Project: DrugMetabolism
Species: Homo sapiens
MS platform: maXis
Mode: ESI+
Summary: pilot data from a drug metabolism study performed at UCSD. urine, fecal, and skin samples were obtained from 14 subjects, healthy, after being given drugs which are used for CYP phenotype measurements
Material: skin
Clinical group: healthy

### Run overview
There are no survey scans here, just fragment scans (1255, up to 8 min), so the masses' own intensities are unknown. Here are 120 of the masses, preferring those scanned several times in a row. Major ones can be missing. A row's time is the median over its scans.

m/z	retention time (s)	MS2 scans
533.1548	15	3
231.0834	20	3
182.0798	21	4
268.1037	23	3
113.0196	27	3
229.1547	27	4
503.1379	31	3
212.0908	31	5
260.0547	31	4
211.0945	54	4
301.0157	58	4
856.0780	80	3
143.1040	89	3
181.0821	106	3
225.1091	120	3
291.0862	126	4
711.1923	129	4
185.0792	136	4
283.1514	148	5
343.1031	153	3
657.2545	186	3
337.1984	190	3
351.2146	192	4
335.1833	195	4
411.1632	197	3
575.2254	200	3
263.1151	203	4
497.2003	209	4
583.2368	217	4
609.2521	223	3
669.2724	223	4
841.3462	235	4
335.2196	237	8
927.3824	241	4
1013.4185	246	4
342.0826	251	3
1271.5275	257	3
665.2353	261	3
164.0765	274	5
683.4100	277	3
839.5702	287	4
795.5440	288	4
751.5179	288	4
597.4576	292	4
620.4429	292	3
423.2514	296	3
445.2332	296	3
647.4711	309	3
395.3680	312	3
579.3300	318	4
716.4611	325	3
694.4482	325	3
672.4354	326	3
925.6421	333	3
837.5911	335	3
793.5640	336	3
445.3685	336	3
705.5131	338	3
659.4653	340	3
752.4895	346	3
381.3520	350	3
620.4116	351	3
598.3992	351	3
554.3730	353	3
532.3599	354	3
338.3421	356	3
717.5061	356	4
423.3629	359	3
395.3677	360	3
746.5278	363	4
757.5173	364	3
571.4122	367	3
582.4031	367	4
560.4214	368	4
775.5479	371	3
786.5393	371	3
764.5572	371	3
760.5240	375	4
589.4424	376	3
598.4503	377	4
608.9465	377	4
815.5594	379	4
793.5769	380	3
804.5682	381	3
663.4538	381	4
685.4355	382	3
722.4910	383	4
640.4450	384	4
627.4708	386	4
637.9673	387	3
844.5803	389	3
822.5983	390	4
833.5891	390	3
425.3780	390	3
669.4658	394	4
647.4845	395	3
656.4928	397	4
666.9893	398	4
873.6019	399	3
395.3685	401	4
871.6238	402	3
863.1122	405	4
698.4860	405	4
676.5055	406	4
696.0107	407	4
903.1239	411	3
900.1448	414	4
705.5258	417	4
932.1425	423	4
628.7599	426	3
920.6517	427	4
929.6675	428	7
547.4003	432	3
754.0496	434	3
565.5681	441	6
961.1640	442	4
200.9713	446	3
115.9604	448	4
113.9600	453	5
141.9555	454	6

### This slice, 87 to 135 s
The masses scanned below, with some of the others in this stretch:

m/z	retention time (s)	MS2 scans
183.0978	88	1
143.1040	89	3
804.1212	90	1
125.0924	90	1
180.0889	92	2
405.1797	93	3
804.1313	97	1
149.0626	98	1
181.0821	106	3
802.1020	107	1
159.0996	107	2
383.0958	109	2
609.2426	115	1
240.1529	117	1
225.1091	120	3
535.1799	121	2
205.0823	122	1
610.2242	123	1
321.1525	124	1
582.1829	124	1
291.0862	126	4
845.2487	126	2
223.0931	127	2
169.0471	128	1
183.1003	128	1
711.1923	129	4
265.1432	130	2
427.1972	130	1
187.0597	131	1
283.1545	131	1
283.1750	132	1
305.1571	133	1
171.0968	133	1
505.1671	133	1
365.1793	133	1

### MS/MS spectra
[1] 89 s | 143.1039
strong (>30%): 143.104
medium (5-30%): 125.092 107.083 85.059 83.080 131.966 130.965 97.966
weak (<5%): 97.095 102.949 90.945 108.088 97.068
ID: Best ion formula, uncertain: C6H16NaO2+. Another ion of the same compound would help confirm this.

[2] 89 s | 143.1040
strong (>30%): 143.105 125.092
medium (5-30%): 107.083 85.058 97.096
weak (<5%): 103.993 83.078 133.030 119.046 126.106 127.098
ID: Best ion formula, uncertain: C6H16NaO2+. Another ion of the same compound would help confirm this.
Peaks:
m/z 125.092 C6H14NaO+ (H2O lost)
m/z 143.105 C6H16NaO2+ precursor

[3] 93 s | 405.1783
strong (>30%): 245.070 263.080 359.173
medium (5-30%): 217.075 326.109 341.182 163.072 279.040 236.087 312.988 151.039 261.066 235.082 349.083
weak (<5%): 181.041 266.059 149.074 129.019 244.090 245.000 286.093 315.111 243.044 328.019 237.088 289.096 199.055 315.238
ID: Best ion formula, uncertain: C24H25N2O4+. A better scan would help confirm this.
Peaks:
m/z 129.019 C5H5O4+
m/z 151.039 C8H7O3+
m/z 163.072 C5H11N2O4+
m/z 217.075 C15H9N2+
m/z 245.070 C16H9N2O+
m/z 263.080 C16H11N2O2+
m/z 315.111 C20H15N2O2+ (C4H10O2 lost)
m/z 359.173 C23H23N2O2+ (CH2O2 lost)

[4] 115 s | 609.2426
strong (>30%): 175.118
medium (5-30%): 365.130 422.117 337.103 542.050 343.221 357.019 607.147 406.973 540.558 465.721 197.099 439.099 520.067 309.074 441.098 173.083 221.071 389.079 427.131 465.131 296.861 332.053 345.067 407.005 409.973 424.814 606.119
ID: C33H35F2N2O7+ fits the precursor's mass; [M+H]+ of C33H34F2N2O7. Structure not assigned.
Peaks:
m/z 197.099 C8H15F2O3+
m/z 439.099 C24H17F2O6+

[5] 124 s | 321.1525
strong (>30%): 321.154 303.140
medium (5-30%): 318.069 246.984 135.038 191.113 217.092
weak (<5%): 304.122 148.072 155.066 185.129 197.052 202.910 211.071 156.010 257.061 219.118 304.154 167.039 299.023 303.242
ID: Neutral losses: H2O to 303.140. No confident formula. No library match.

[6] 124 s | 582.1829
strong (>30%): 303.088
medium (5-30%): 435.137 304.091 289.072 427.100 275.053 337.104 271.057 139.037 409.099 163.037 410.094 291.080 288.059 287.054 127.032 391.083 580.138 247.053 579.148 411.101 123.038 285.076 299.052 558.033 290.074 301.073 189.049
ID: Best ion formula, uncertain: C26H32NO14+.
Peaks:
m/z 139.037 C7H7O3+
m/z 163.037 C9H7O3+
m/z 271.057 C15H11O5+
m/z 275.053 C14H11O6+
m/z 285.076 C16H13O5+
m/z 287.054 C15H11O6+
m/z 299.052 C16H11O6+
m/z 337.104 C20H17O5+
m/z 391.083 C15H19O12+
m/z 410.094 C14H20NO13+

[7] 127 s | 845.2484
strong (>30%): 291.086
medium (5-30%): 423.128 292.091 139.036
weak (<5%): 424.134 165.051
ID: The ion is C40H45O20+. Class: Flavonoids.
Peaks:
m/z 291.086 C15H15O6+
m/z 423.128 C20H23O10+

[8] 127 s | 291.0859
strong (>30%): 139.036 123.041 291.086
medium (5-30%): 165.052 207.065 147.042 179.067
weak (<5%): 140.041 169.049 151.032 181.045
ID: The ion is C15H15O6+. A better scan would help confirm this. Some main peaks are unassigned, so the spectrum may be mixed.

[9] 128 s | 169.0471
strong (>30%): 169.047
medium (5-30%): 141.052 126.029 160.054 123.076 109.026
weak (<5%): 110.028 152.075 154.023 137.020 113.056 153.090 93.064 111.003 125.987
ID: Best ion formula, uncertain: C6H10NaO4+. A better scan would help confirm this.
Peaks:
m/z 109.026 C4H6NaO2+ (C2H4O2 lost)
m/z 111.003 C3H4NaO3+ (C3H6O lost)
m/z 113.056 C4H10NaO2+ (C2O2 lost)
m/z 137.020 C5H6NaO3+ (CH4O lost)
m/z 141.052 C5H10NaO3+ (CO lost)
m/z 169.047 C6H10NaO4+ precursor

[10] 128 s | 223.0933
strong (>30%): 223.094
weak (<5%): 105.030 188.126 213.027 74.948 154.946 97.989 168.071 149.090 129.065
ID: Best ion formula, uncertain: C10H16NaO4+. A better scan would help confirm this.

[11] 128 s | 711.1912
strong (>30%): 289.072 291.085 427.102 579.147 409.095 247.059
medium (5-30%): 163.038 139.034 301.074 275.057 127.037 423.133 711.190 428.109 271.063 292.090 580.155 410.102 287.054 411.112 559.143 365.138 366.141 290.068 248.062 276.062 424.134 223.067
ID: Ion C35H35O16+, likely [M+H]+ of C35H34O16; structure open. Class: Flavonoids.
Peaks:
m/z 163.038 C9H7O3+
m/z 247.059 C13H11O5+
m/z 271.063 C8H15O10+
m/z 275.057 C14H11O6+
m/z 287.054 C15H11O6+
m/z 289.072 C15H13O6+
m/z 291.085 C15H15O6+
m/z 301.074 C9H17O11+
m/z 365.138 C22H21O5+
m/z 409.095 C15H21O13+
m/z 411.112 C15H23O13+
m/z 427.102 C22H19O9+
m/z 559.143 C27H27O13+
m/z 579.147 C30H27O12+
m/z 711.190 C35H35O16+ precursor
Structure candidates for C35H34O16 [M+H]+, most likely first:
0.09 Oc1cc(O)c2c(c1)OC(c1ccc(O)c(O)c1)C(OC1OCC(O)C(O)C1O)C2c1c(O)cc(O)c2c1OC(c1ccc(O)c(O)c1)C(O)C2 (in silico)
0.07 Oc1cc(O)c2c(c1)OC(c1ccc(O)c(O)c1)C(O)C2c1c(OC2OCC(O)C(O)C2O)cc(O)c2c1OC(c1ccc(O)c(O)c1)C(O)C2
0.84 other

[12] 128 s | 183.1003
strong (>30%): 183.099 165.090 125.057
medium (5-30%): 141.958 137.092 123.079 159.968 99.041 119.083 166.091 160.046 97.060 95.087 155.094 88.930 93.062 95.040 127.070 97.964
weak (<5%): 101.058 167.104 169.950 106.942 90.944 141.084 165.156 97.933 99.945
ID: Best ion formula, uncertain: C10H15O3+.

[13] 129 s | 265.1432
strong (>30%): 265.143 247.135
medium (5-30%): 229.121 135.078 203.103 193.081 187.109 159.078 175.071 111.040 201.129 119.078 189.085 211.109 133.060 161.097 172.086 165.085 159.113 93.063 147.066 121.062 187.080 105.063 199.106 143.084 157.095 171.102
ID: The ion is C15H21O4+.

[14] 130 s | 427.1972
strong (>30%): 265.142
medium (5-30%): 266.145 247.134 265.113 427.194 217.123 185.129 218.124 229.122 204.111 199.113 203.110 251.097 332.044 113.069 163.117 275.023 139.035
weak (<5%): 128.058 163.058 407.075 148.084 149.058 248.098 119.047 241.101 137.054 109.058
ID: Ion C21H31O9+, likely [M+H]+ of C21H30O9; structure open. A better scan would help confirm this.
Peaks:
m/z 119.047 C8H7O+
m/z 149.058 C9H9O2+
m/z 163.058 C6H11O5+
m/z 217.123 C14H17O2+
m/z 229.122 C15H17O2+
m/z 247.134 C15H19O3+
m/z 265.142 C15H21O4+
m/z 427.194 C21H31O9+ precursor

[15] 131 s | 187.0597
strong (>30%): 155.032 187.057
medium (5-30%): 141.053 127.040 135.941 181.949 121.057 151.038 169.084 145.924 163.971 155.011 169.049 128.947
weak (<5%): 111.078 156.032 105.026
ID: Ion C8H11O5+, likely [M+H]+ of C8H10O5; structure open. A better scan would help confirm this.
Peaks:
m/z 141.053 C7H9O3+ (CH2O2 lost)
m/z 151.038 C8H7O3+ (2 H2O lost)
m/z 155.032 C7H7O4+ (CH4O lost)
m/z 169.049 C8H9O4+ (H2O lost)
Structure candidates for C8H10O5 [M+H]+, most likely first:
0.14 COC1OCC(O)C2OC(=O)C=C12
0.03 COC(=O)C1C(=O)OC2OCCC21
0.83 other

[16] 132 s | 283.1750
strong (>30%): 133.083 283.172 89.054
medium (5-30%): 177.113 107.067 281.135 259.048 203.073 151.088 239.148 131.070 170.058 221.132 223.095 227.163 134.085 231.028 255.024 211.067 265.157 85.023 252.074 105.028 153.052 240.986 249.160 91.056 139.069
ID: Best ion formula, uncertain: C12H27O7+. Some main peaks are unassigned, so the spectrum may be mixed.

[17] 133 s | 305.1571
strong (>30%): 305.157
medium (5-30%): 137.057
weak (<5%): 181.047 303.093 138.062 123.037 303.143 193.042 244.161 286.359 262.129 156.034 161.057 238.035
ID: [M+Na]+ of C12H26O7; best candidate, uncertain: Hexaethylene glycol, OCCOCCOCCOCCOCCOCCO. Another ion of the same compound would help confirm this.

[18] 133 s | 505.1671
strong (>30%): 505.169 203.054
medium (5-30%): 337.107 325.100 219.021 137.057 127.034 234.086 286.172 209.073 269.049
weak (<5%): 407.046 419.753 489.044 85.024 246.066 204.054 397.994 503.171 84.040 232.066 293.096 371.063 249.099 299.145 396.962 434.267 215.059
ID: Ion C23H30NaO11+, likely [M+Na]+ of C23H30O11; structure open. A better scan would help confirm this.
Peaks:
m/z 137.057 C6H10NaO2+
m/z 293.096 C13H18NaO6+
m/z 325.100 C17H18NaO5+
m/z 505.169 C23H30NaO11+ precursor
Structure candidates for C23H30O11 [M+Na]+, most likely first:
0.10 Hovetrichoside A, COc1cc(C(CO)C(OC2OC(CO)C(O)C(O)C2O)c2ccc(O)c(OC)c2)ccc1O
0.90 other

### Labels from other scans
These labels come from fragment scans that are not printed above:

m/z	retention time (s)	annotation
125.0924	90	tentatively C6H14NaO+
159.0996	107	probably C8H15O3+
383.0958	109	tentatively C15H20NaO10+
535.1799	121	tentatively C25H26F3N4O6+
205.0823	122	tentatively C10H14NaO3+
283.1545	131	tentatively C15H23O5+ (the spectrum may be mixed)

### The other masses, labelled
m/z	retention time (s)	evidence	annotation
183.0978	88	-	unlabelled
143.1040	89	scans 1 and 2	tentatively C6H16NaO2+
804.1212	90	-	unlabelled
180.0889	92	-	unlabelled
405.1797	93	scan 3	tentatively C24H25N2O4+
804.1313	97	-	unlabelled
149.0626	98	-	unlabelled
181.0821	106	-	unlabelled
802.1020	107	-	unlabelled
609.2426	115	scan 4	probably C33H34F2N2O7 [M+H]+
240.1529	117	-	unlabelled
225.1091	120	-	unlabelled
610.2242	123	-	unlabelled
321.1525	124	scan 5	unlabelled
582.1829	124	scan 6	tentatively C26H32NO14+
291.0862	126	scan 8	probably C15H15O6+ (the spectrum may be mixed)
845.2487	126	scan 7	C40H45O20+
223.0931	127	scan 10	tentatively C10H16NaO4+
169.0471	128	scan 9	tentatively C6H10NaO4+
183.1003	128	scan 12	tentatively C10H15O3+
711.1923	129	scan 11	probably C35H34O16 [M+H]+
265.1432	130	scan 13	probably C15H21O4+
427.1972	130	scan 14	probably C21H30O9 [M+H]+
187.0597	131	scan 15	probably C8H10O5 [M+H]+
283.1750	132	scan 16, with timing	probably [M+H]+ of the molecule that gives 305.1571 (tentatively Hexaethylene glycol), usually a lab contaminant
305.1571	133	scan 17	tentatively Hexaethylene glycol, C12H26O7 [M+Na]+, usually a lab contaminant
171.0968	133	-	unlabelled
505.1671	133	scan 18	probably C23H30O11 [M+Na]+
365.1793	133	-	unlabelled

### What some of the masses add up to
- At 133 s, 2 masses probably come from one molecule, tentatively Hexaethylene glycol (C12H26O7), usually a lab contaminant: 305.1571 [M+Na]+ and 283.1750 [M+H]+.